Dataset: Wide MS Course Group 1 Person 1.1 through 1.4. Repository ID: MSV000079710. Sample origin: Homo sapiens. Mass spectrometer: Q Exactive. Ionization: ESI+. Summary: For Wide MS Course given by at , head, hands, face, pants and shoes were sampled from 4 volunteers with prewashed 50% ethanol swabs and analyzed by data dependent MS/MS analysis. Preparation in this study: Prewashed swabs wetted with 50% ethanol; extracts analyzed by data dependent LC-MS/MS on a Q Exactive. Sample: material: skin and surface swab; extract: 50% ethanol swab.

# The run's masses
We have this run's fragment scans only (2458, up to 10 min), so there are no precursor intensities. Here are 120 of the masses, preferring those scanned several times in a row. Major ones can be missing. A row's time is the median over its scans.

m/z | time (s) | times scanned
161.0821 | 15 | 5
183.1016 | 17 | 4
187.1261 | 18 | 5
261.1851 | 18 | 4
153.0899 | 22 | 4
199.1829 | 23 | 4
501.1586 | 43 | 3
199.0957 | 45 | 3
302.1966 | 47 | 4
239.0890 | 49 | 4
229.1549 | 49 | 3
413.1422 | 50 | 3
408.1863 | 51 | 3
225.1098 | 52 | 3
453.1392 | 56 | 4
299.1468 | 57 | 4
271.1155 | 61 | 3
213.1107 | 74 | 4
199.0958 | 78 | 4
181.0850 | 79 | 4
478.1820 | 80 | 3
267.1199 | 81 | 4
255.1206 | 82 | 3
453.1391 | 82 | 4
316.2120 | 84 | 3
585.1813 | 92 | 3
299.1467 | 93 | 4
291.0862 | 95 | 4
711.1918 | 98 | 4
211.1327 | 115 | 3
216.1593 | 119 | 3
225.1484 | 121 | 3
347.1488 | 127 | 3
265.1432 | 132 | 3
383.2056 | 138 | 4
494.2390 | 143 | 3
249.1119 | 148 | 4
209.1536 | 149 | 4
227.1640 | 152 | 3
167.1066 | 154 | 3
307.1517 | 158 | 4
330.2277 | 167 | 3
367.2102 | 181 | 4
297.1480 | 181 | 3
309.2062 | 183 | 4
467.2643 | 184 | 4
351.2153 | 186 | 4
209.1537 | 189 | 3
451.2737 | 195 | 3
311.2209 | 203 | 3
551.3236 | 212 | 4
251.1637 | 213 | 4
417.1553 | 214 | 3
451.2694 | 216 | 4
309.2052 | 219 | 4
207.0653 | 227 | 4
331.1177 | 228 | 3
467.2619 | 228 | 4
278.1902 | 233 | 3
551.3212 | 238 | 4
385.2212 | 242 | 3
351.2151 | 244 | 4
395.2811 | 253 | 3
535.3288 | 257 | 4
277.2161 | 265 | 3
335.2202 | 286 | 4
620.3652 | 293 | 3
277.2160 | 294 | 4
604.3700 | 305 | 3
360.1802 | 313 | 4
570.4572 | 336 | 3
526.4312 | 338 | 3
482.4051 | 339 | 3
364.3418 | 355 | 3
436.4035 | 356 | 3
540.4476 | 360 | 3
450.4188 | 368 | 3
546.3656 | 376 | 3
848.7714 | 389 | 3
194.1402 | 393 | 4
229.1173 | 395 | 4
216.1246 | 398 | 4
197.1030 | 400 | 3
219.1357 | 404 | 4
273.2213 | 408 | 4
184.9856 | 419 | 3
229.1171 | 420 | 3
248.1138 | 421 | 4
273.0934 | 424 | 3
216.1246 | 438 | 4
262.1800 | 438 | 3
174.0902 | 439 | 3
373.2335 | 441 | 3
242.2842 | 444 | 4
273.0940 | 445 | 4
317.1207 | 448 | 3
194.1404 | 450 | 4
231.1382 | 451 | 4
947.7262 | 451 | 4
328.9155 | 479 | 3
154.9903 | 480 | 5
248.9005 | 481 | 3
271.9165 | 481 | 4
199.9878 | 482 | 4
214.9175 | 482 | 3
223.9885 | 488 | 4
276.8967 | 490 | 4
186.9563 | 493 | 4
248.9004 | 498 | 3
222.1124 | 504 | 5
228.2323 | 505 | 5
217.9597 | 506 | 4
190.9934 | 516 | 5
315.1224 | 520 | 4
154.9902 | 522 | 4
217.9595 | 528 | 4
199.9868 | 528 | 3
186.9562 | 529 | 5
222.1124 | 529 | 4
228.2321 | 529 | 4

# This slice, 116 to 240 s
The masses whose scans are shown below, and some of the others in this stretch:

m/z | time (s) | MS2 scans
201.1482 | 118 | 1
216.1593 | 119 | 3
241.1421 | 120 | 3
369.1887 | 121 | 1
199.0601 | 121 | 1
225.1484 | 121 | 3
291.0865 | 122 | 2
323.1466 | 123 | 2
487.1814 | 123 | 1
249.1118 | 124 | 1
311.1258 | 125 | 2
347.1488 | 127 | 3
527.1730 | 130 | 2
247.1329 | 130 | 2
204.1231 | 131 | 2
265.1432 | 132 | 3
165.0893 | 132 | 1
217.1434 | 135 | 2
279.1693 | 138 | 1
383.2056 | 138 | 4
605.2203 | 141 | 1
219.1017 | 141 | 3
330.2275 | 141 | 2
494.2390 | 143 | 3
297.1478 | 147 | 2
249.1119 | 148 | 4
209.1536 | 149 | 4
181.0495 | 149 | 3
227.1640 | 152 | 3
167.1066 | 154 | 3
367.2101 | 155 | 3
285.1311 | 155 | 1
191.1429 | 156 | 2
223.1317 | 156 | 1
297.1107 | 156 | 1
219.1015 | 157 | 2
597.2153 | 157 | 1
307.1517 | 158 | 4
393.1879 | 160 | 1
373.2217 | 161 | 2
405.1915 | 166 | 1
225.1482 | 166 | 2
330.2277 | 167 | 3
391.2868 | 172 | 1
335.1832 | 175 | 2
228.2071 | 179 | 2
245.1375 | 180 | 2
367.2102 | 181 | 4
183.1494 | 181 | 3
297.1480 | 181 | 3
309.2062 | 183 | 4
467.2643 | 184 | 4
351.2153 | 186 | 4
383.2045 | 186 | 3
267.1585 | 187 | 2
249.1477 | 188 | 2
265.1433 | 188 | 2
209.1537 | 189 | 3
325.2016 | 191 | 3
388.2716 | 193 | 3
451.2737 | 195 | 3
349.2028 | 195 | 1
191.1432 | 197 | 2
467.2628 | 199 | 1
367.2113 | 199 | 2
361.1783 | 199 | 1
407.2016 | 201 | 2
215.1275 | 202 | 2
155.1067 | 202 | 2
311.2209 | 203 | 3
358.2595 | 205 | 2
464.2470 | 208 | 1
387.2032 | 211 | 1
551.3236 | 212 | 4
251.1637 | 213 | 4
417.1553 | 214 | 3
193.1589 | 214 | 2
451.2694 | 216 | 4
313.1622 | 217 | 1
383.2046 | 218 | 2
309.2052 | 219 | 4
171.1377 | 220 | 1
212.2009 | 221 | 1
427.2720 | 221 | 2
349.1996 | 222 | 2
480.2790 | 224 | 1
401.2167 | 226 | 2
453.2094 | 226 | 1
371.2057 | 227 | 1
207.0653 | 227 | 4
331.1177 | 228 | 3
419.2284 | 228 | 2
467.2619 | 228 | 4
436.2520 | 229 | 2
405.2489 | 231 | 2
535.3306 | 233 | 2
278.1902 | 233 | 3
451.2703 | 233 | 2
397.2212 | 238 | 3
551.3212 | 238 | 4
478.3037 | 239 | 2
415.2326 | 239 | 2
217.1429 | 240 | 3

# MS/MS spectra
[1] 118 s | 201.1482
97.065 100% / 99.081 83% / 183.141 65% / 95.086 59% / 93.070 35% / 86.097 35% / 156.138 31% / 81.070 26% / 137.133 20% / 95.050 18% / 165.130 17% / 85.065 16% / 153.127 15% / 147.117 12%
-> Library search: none. No formula scored well. Mass differences fit 3 H2O to 147.117, CH2O2 + H2O to 137.133. Fragments with one fitting formula: 156.138 C9H18NO+, 99.081 C6H11O+, 97.065 C6H9O+, 95.086 C7H11+, 81.070 C6H9+.

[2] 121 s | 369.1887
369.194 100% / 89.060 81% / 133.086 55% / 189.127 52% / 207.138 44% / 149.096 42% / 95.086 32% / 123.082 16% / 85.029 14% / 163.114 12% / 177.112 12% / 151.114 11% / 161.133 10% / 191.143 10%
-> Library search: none. Ranked ion formulas (unconfirmed): C17H30NaO7+ 0.16. Fragments with one fitting formula: 149.096 C10H13O+, 133.086 C6H13O3+, 95.086 C7H11+, 89.060 C4H9O2+, 85.029 C4H5O2+. Commonly read as 133.086 (polyethylene glycol unit), 89.060 (polyethylene glycol unit), though other structures fit.

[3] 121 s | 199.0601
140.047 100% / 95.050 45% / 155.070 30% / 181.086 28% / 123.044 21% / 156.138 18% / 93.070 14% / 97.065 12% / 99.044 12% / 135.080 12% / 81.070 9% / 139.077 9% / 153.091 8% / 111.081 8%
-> [M+H]+ of C9H10O5; a weak lead is Syringic acid, COc1cc(C(=O)O)cc(OC)c1O or something close to it. Likely class: Benzene and substituted derivatives.
Possible structures for C9H10O5 [M+H]+ (probability): Syringic acid, COc1cc(C(=O)O)cc(OC)c1O (0.32); 3-Hydroxy-4,5-dimethoxybenzoic acid, COc1cc(C(=O)O)cc(O)c1OC (0.16); not listed (0.52)

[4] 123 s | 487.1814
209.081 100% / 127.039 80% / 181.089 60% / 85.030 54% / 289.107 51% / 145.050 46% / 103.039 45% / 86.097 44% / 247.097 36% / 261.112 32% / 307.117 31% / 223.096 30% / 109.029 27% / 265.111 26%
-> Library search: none. No formula scored well. Mass differences fit C6H12O6 to 307.117. Fragments with one fitting formula: 145.050 C6H9O4+, 127.039 C6H7O3+, 109.029 C6H5O2+, 103.039 C4H7O3+, 86.097 C5H12N+.

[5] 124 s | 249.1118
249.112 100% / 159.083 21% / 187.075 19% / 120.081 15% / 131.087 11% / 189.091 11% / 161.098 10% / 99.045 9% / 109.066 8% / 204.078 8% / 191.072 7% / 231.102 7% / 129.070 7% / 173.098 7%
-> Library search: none. No formula scored well. Mass differences fit H2O to 231.102, C2H4O2 to 189.091. Fragments with one fitting formula: 129.070 C10H9+, 120.081 C8H10N+. Commonly read as 120.081 (phenylalanine immonium), though other structures fit.

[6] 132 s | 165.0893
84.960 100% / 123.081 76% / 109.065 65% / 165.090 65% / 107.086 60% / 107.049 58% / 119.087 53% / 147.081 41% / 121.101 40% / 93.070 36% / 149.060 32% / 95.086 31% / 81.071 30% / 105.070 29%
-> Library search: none. No formula scored well. Fragments with one fitting formula: 121.101 C9H13+, 109.065 C7H9O+, 107.049 C7H7O+, 95.086 C7H11+, 93.070 C7H9+.

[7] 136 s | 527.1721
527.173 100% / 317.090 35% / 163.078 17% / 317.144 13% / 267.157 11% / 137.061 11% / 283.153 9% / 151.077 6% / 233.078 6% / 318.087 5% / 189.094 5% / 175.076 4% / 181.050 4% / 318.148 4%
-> Composition C22H32NaO13+; not identified further. A better scan would help confirm this.

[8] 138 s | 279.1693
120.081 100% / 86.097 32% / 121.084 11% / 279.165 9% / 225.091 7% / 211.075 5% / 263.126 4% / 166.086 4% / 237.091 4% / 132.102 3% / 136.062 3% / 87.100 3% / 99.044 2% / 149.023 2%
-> Peaks explained: 166.086 C9H12NO2+, 120.081 C8H10N+, 86.097 C5H12N+. [M+H]+ of C15H22N2O3; a weak lead is H-Phe-Leu-OH, CC(C)CC(NC(=O)C(N)Cc1ccccc1)C(=O)O or something close to it. Likely class: Carboxylic acids and derivatives.

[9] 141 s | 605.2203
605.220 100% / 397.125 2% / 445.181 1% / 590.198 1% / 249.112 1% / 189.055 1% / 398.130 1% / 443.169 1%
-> Likely Lyoniresinol 9'-glucoside, COc1cc(C2c3c(cc(OC)c(O)c3OC)CC(CO)C2COC2OC(CO)C(O)C(O)C2O)cc(OC)c1O or a close isomer (C28H38O13, [M+Na]+). Likely class: Lignan glycosides.

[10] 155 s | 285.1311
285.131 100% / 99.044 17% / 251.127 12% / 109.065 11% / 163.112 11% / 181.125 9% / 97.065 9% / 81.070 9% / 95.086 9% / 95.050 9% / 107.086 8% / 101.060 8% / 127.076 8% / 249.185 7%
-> Best ion formula, uncertain: C12H22NaO6+. This ion alone may not settle the call.

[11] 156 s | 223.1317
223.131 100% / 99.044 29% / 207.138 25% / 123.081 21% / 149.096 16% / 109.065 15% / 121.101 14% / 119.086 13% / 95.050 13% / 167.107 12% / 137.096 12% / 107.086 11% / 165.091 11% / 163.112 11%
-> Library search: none. No formula scored well. Mass differences fit C2H4O2 to 163.112. Fragments with one fitting formula: 149.096 C10H13O+, 121.101 C9H13+, 119.086 C9H11+, 109.065 C7H9O+, 99.044 C5H7O2+.

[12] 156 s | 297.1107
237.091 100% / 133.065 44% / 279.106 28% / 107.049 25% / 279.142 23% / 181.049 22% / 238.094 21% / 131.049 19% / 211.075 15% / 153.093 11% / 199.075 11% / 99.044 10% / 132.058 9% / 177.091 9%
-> Fragments: 237.091 C16H13O2+, 211.075 C14H11O2+, 181.049 C9H9O4+, 133.065 C9H9O+, 131.049 C9H7O+, 107.049 C7H7O+. Best ion formula, uncertain: C18H17O4+.
Possible structures for C18H16O4 [M+H]+ (probability): O=C1CCc2ccc(O)c(c2)Oc2ccc(cc2)C=CCO1 (0.38); not listed (0.62)

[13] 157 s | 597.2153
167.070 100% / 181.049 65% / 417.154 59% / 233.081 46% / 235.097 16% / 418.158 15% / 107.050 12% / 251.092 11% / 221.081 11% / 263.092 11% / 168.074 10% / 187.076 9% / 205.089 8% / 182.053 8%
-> Peaks explained: 181.049 C9H9O4+, 167.070 C9H11O3+. [M+H]+ of C28H36O14; a weak lead is COc1cc(C(=O)C2COC(c3cc(OC)c(OC4OC(CO)C(O)C(O)C4O)c(OC)c3)C2CO)cc(OC)c1O or something close to it. Likely class: Lignan glycosides.

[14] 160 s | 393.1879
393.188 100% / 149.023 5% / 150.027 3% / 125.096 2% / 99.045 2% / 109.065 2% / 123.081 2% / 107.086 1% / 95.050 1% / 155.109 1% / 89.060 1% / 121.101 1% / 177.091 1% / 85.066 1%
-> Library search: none. No formula scored well. Fragments with one fitting formula: 109.065 C7H9O+, 107.086 C8H11+, 99.045 C5H7O2+, 95.050 C6H7O+, 89.060 C4H9O2+. Commonly read as 89.060 (polyethylene glycol unit), though other structures fit.

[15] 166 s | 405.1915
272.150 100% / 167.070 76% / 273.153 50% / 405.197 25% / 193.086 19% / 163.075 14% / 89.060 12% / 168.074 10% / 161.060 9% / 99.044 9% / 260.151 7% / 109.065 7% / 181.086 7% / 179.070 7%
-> Best ion formula, uncertain: C22H29O7+. Much of the strong signal is not assigned to this ion.

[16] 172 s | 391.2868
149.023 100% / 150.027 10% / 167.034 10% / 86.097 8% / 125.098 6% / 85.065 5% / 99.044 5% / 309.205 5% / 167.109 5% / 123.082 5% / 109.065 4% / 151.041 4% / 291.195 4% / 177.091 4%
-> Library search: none. No formula scored well. Fragments with one fitting formula: 99.044 C5H7O2+, 86.097 C5H12N+, 85.065 C5H9O+.

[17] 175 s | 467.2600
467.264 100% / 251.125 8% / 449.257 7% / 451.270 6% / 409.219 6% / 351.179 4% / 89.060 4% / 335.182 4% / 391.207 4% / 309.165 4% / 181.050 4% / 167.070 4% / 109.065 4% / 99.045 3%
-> Best ion formula, uncertain: C23H40NaO8+. This spectrum alone may not be enough to confirm it.

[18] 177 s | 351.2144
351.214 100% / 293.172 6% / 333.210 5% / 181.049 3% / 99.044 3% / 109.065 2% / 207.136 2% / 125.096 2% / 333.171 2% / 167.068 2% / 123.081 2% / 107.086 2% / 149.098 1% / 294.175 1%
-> Likely formula C18H32O5 ([M+Na]+, ion C18H32NaO5+). This ion alone may not settle the call.

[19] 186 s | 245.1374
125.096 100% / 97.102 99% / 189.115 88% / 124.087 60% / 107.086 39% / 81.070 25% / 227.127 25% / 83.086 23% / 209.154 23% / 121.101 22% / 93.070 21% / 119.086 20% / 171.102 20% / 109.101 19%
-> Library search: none. No formula scored well. Mass differences fit H2O to 227.127. Fragments with one fitting formula: 124.087 C6H10N3+, 107.086 C8H11+, 97.102 C7H13+, 83.086 C6H11+, 81.070 C6H9+.

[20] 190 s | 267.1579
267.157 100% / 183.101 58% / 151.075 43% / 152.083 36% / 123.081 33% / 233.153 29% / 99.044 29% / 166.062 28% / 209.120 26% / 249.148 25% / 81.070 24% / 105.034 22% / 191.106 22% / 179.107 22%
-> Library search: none. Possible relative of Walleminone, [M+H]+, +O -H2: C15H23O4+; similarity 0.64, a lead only. No formula scored well. Mass differences fit H2O to 249.148. Fragments with one fitting formula: 99.044 C5H7O2+, 81.070 C6H9+.

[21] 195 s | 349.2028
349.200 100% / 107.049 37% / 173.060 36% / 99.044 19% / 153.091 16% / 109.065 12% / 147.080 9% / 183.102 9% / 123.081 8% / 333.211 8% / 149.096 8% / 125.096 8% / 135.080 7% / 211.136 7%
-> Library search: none. No formula scored well. Fragments with one fitting formula: 149.096 C10H13O+, 109.065 C7H9O+, 107.049 C7H7O+, 99.044 C5H7O2+.

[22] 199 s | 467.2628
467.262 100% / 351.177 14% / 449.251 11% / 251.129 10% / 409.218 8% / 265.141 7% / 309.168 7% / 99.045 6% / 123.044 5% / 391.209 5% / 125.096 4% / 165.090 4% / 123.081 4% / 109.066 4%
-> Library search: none. No formula scored well. Fragments with one fitting formula: 123.044 C7H7O2+, 99.045 C5H7O2+.

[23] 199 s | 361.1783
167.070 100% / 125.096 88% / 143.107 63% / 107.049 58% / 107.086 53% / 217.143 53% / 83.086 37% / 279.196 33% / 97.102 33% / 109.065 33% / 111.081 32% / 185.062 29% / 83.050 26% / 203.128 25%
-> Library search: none. Ranked ion formulas (unconfirmed): C17H30O6P+ 0.11. Fragments with one fitting formula: 143.107 C8H15O2+, 107.086 C8H11+, 107.049 C7H7O+, 97.102 C7H13+, 83.086 C6H11+.

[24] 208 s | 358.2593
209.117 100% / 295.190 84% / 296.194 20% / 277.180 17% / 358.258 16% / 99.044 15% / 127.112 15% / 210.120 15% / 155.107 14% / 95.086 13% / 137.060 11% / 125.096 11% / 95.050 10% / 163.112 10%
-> Best ion formula, uncertain: C19H36NO5+. This spectrum alone may not be enough to confirm it.

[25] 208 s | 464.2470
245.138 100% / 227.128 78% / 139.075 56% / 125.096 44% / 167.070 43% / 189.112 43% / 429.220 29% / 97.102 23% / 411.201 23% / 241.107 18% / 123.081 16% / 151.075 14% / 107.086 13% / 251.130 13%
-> Assigned ions: 245.138 C12H21O5+, 227.128 C12H19O4+. Best ion formula, uncertain: C21H38NO10+.

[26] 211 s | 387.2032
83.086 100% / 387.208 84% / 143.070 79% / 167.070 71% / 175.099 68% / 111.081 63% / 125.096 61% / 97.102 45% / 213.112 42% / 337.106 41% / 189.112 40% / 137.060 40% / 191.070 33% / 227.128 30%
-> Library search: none. No formula scored well. Fragments with one fitting formula: 143.070 C7H11O3+, 111.081 C7H11O+, 97.102 C7H13+, 83.086 C6H11+.

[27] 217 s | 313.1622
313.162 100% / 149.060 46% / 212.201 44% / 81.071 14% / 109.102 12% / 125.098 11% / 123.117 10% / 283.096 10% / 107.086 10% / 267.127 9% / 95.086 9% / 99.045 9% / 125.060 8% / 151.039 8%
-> Best ion formula, uncertain: C14H26NaO6+. This spectrum alone may not be enough to confirm it.

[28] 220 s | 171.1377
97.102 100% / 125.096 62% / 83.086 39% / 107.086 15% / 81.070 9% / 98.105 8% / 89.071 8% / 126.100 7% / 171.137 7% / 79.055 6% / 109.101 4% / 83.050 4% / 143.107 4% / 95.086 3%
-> Assigned product ions: 97.102 C7H13+, 83.086 C6H11+. A weak lead: FA 8:1 ethyl ester, C10H18O2, [M+H]+.

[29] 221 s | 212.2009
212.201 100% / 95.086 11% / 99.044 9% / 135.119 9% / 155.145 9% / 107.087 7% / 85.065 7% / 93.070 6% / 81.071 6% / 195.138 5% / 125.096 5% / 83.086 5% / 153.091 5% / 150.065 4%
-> Best ion formula, uncertain: C13H26NO+. This spectrum alone may not be enough to confirm it.

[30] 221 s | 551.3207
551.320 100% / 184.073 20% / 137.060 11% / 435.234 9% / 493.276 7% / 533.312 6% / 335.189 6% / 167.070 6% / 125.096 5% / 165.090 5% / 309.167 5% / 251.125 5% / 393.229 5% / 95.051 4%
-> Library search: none. No formula scored well. Mass differences fit H2O to 533.312. Fragments with one fitting formula: 137.060 C8H9O2+.

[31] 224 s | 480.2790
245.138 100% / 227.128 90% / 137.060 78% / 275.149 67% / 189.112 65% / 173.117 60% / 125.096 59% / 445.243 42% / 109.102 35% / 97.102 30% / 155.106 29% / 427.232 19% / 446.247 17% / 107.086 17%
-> Assigned ions: 275.149 C13H23O6+, 245.138 C12H21O5+, 227.128 C12H19O4+, 189.112 C9H17O4+, 173.117 C9H17O3+, 137.060 C8H9O2+. Best ion formula, uncertain: C22H42NO10+.

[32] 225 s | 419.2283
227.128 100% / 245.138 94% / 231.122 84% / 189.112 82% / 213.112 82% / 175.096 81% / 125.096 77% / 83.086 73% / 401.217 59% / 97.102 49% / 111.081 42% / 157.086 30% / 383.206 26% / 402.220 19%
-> Best ion formula, uncertain: C20H35O9+.

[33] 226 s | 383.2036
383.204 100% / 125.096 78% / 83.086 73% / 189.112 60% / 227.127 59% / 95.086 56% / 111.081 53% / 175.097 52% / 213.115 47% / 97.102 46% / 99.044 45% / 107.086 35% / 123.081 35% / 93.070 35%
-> [M+Na]+ of C18H32O7; best candidate, uncertain: Tributyl citrate, CCCCOC(=O)CC(O)(CC(=O)OCCCC)C(=O)OCCCC. This spectrum alone may not be enough to confirm it.
Possible structures for C18H32O7 [M+Na]+ (probability): Tributyl citrate, CCCCOC(=O)CC(O)(CC(=O)OCCCC)C(=O)OCCCC (0.53); not listed (0.47)

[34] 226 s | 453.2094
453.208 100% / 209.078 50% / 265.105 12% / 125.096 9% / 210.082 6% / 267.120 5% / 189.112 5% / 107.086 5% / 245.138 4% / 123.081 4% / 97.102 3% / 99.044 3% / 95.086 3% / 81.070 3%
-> Assigned product ions: 267.120 C12H20NaO5+, 265.105 C12H18NaO5+, 209.078 C9H14NaO4+. Likely formula C21H34O9 ([M+Na]+, ion C21H34NaO9+).

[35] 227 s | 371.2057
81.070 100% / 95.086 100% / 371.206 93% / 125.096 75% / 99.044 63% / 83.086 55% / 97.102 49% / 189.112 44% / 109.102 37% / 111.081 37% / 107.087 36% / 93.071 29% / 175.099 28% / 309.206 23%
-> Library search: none. Ranked ion formulas (unconfirmed): C19H31O7+ 0.57. If C19H31O7+: fragments: 99.044 C5H7O2+, 95.086 C7H11+, 81.070 C6H9+.

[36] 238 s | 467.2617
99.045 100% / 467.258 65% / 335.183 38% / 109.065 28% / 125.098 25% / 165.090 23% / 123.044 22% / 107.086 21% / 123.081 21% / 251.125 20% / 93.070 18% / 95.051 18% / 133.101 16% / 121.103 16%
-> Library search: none. No formula scored well. Fragments with one fitting formula: 123.044 C7H7O2+, 109.065 C7H9O+, 107.086 C8H11+, 99.045 C5H7O2+, 93.070 C7H9+.

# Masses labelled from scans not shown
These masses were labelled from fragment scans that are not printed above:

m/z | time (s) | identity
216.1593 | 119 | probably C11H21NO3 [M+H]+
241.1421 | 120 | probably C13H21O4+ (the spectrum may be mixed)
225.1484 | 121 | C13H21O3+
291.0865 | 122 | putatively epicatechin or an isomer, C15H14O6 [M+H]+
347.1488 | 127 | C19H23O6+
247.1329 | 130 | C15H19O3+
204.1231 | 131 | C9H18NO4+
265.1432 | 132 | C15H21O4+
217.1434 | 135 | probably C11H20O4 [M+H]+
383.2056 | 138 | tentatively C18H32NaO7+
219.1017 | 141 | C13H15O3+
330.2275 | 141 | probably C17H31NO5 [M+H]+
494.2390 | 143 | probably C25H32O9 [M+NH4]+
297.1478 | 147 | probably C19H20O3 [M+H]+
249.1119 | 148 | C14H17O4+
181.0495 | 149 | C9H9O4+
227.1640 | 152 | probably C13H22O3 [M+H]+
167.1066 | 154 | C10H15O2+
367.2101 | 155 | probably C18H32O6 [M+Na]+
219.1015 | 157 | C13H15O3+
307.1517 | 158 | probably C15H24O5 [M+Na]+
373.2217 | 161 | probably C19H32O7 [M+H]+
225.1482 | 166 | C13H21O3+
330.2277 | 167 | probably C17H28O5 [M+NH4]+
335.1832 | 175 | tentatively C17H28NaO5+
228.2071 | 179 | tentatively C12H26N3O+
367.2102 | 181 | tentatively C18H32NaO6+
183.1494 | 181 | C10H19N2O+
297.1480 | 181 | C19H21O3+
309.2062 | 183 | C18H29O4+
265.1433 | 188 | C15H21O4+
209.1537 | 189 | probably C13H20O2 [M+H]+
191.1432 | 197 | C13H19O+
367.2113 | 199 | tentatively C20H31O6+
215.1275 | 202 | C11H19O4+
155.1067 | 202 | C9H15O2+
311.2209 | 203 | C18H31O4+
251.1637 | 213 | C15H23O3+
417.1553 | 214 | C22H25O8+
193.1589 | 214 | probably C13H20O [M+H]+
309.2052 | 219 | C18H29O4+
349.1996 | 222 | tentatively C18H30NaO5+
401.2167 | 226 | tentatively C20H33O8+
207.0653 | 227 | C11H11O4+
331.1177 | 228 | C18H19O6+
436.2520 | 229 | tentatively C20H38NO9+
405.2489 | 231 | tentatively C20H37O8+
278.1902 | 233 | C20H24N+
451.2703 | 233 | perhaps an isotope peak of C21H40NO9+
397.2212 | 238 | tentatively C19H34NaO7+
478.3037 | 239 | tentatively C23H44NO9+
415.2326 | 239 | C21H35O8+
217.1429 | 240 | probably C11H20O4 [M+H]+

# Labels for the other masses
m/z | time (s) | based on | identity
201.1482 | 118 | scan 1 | unassigned
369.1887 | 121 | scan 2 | unassigned
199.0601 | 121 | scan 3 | tentatively Syringic acid or an isomer, C9H10O5 [M+H]+
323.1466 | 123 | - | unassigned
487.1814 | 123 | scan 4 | unassigned
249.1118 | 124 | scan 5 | unassigned
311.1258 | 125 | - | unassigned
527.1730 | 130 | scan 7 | probably C22H32NaO13+
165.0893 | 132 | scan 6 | unassigned
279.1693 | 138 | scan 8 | tentatively H-Phe-Leu-OH or an isomer, C15H22N2O3 [M+H]+
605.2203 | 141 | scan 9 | likely Lyoniresinol 9'-glucoside or an isomer, C28H38O13 [M+Na]+
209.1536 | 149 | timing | probably [M+H-H2O]+ of the molecule that gives 227.1640 (C13H22O3)
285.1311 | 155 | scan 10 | tentatively C12H22NaO6+
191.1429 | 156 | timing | probably [M+H-2H2O]+ of the molecule that gives 227.1640 (C13H22O3)
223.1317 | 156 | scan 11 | unassigned
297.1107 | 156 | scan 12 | tentatively C18H17O4+
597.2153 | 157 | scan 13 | tentatively COc1cc(C(=O)C2COC(c3cc(OC)c(OC4OC(CO)C(O)C(O)C4O)c(OC)c3)C2CO)cc(OC)c1O or an isomer, C28H36O14 [M+H]+
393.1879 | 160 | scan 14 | unassigned
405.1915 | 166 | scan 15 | tentatively C22H29O7+ (the spectrum may be mixed)
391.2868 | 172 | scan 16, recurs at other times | unassigned (perhaps background, or a peak's tail)
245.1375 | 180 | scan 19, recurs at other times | unassigned (perhaps background, or a peak's tail)
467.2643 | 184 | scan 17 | tentatively C23H40NaO8+
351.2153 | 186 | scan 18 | probably C18H32O5 [M+Na]+
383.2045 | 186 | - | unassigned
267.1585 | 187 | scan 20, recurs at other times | unassigned (perhaps background, or a peak's tail)
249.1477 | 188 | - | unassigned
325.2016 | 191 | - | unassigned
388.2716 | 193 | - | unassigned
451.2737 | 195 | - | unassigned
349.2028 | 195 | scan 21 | unassigned
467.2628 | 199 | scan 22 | unassigned
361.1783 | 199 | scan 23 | unassigned
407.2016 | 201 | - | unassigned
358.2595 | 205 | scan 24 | tentatively C19H36NO5+
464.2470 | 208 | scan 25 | tentatively C21H38NO10+
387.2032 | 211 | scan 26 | unassigned
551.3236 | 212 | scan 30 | unassigned
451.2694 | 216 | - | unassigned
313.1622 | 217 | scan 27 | tentatively C14H26NaO6+
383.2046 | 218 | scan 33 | tentatively Tributyl citrate, C18H32O7 [M+Na]+, usually a lab contaminant
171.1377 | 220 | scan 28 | tentatively FA 8:1 ethyl ester, C10H18O2 [M+H]+
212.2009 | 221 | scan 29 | tentatively C13H26NO+
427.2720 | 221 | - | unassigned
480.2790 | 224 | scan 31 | tentatively C22H42NO10+
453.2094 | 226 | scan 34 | probably C21H34O9 [M+Na]+
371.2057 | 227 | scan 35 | unassigned
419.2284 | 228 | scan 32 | tentatively C20H35O9+
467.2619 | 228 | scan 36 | unassigned
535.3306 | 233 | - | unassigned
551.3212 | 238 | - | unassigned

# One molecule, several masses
- At 152 s, 3 masses probably come from one molecule, C13H22O3: 227.1640 [M+H]+, 209.1536 [M+H-H2O]+ and 191.1429 [M+H-2H2O]+.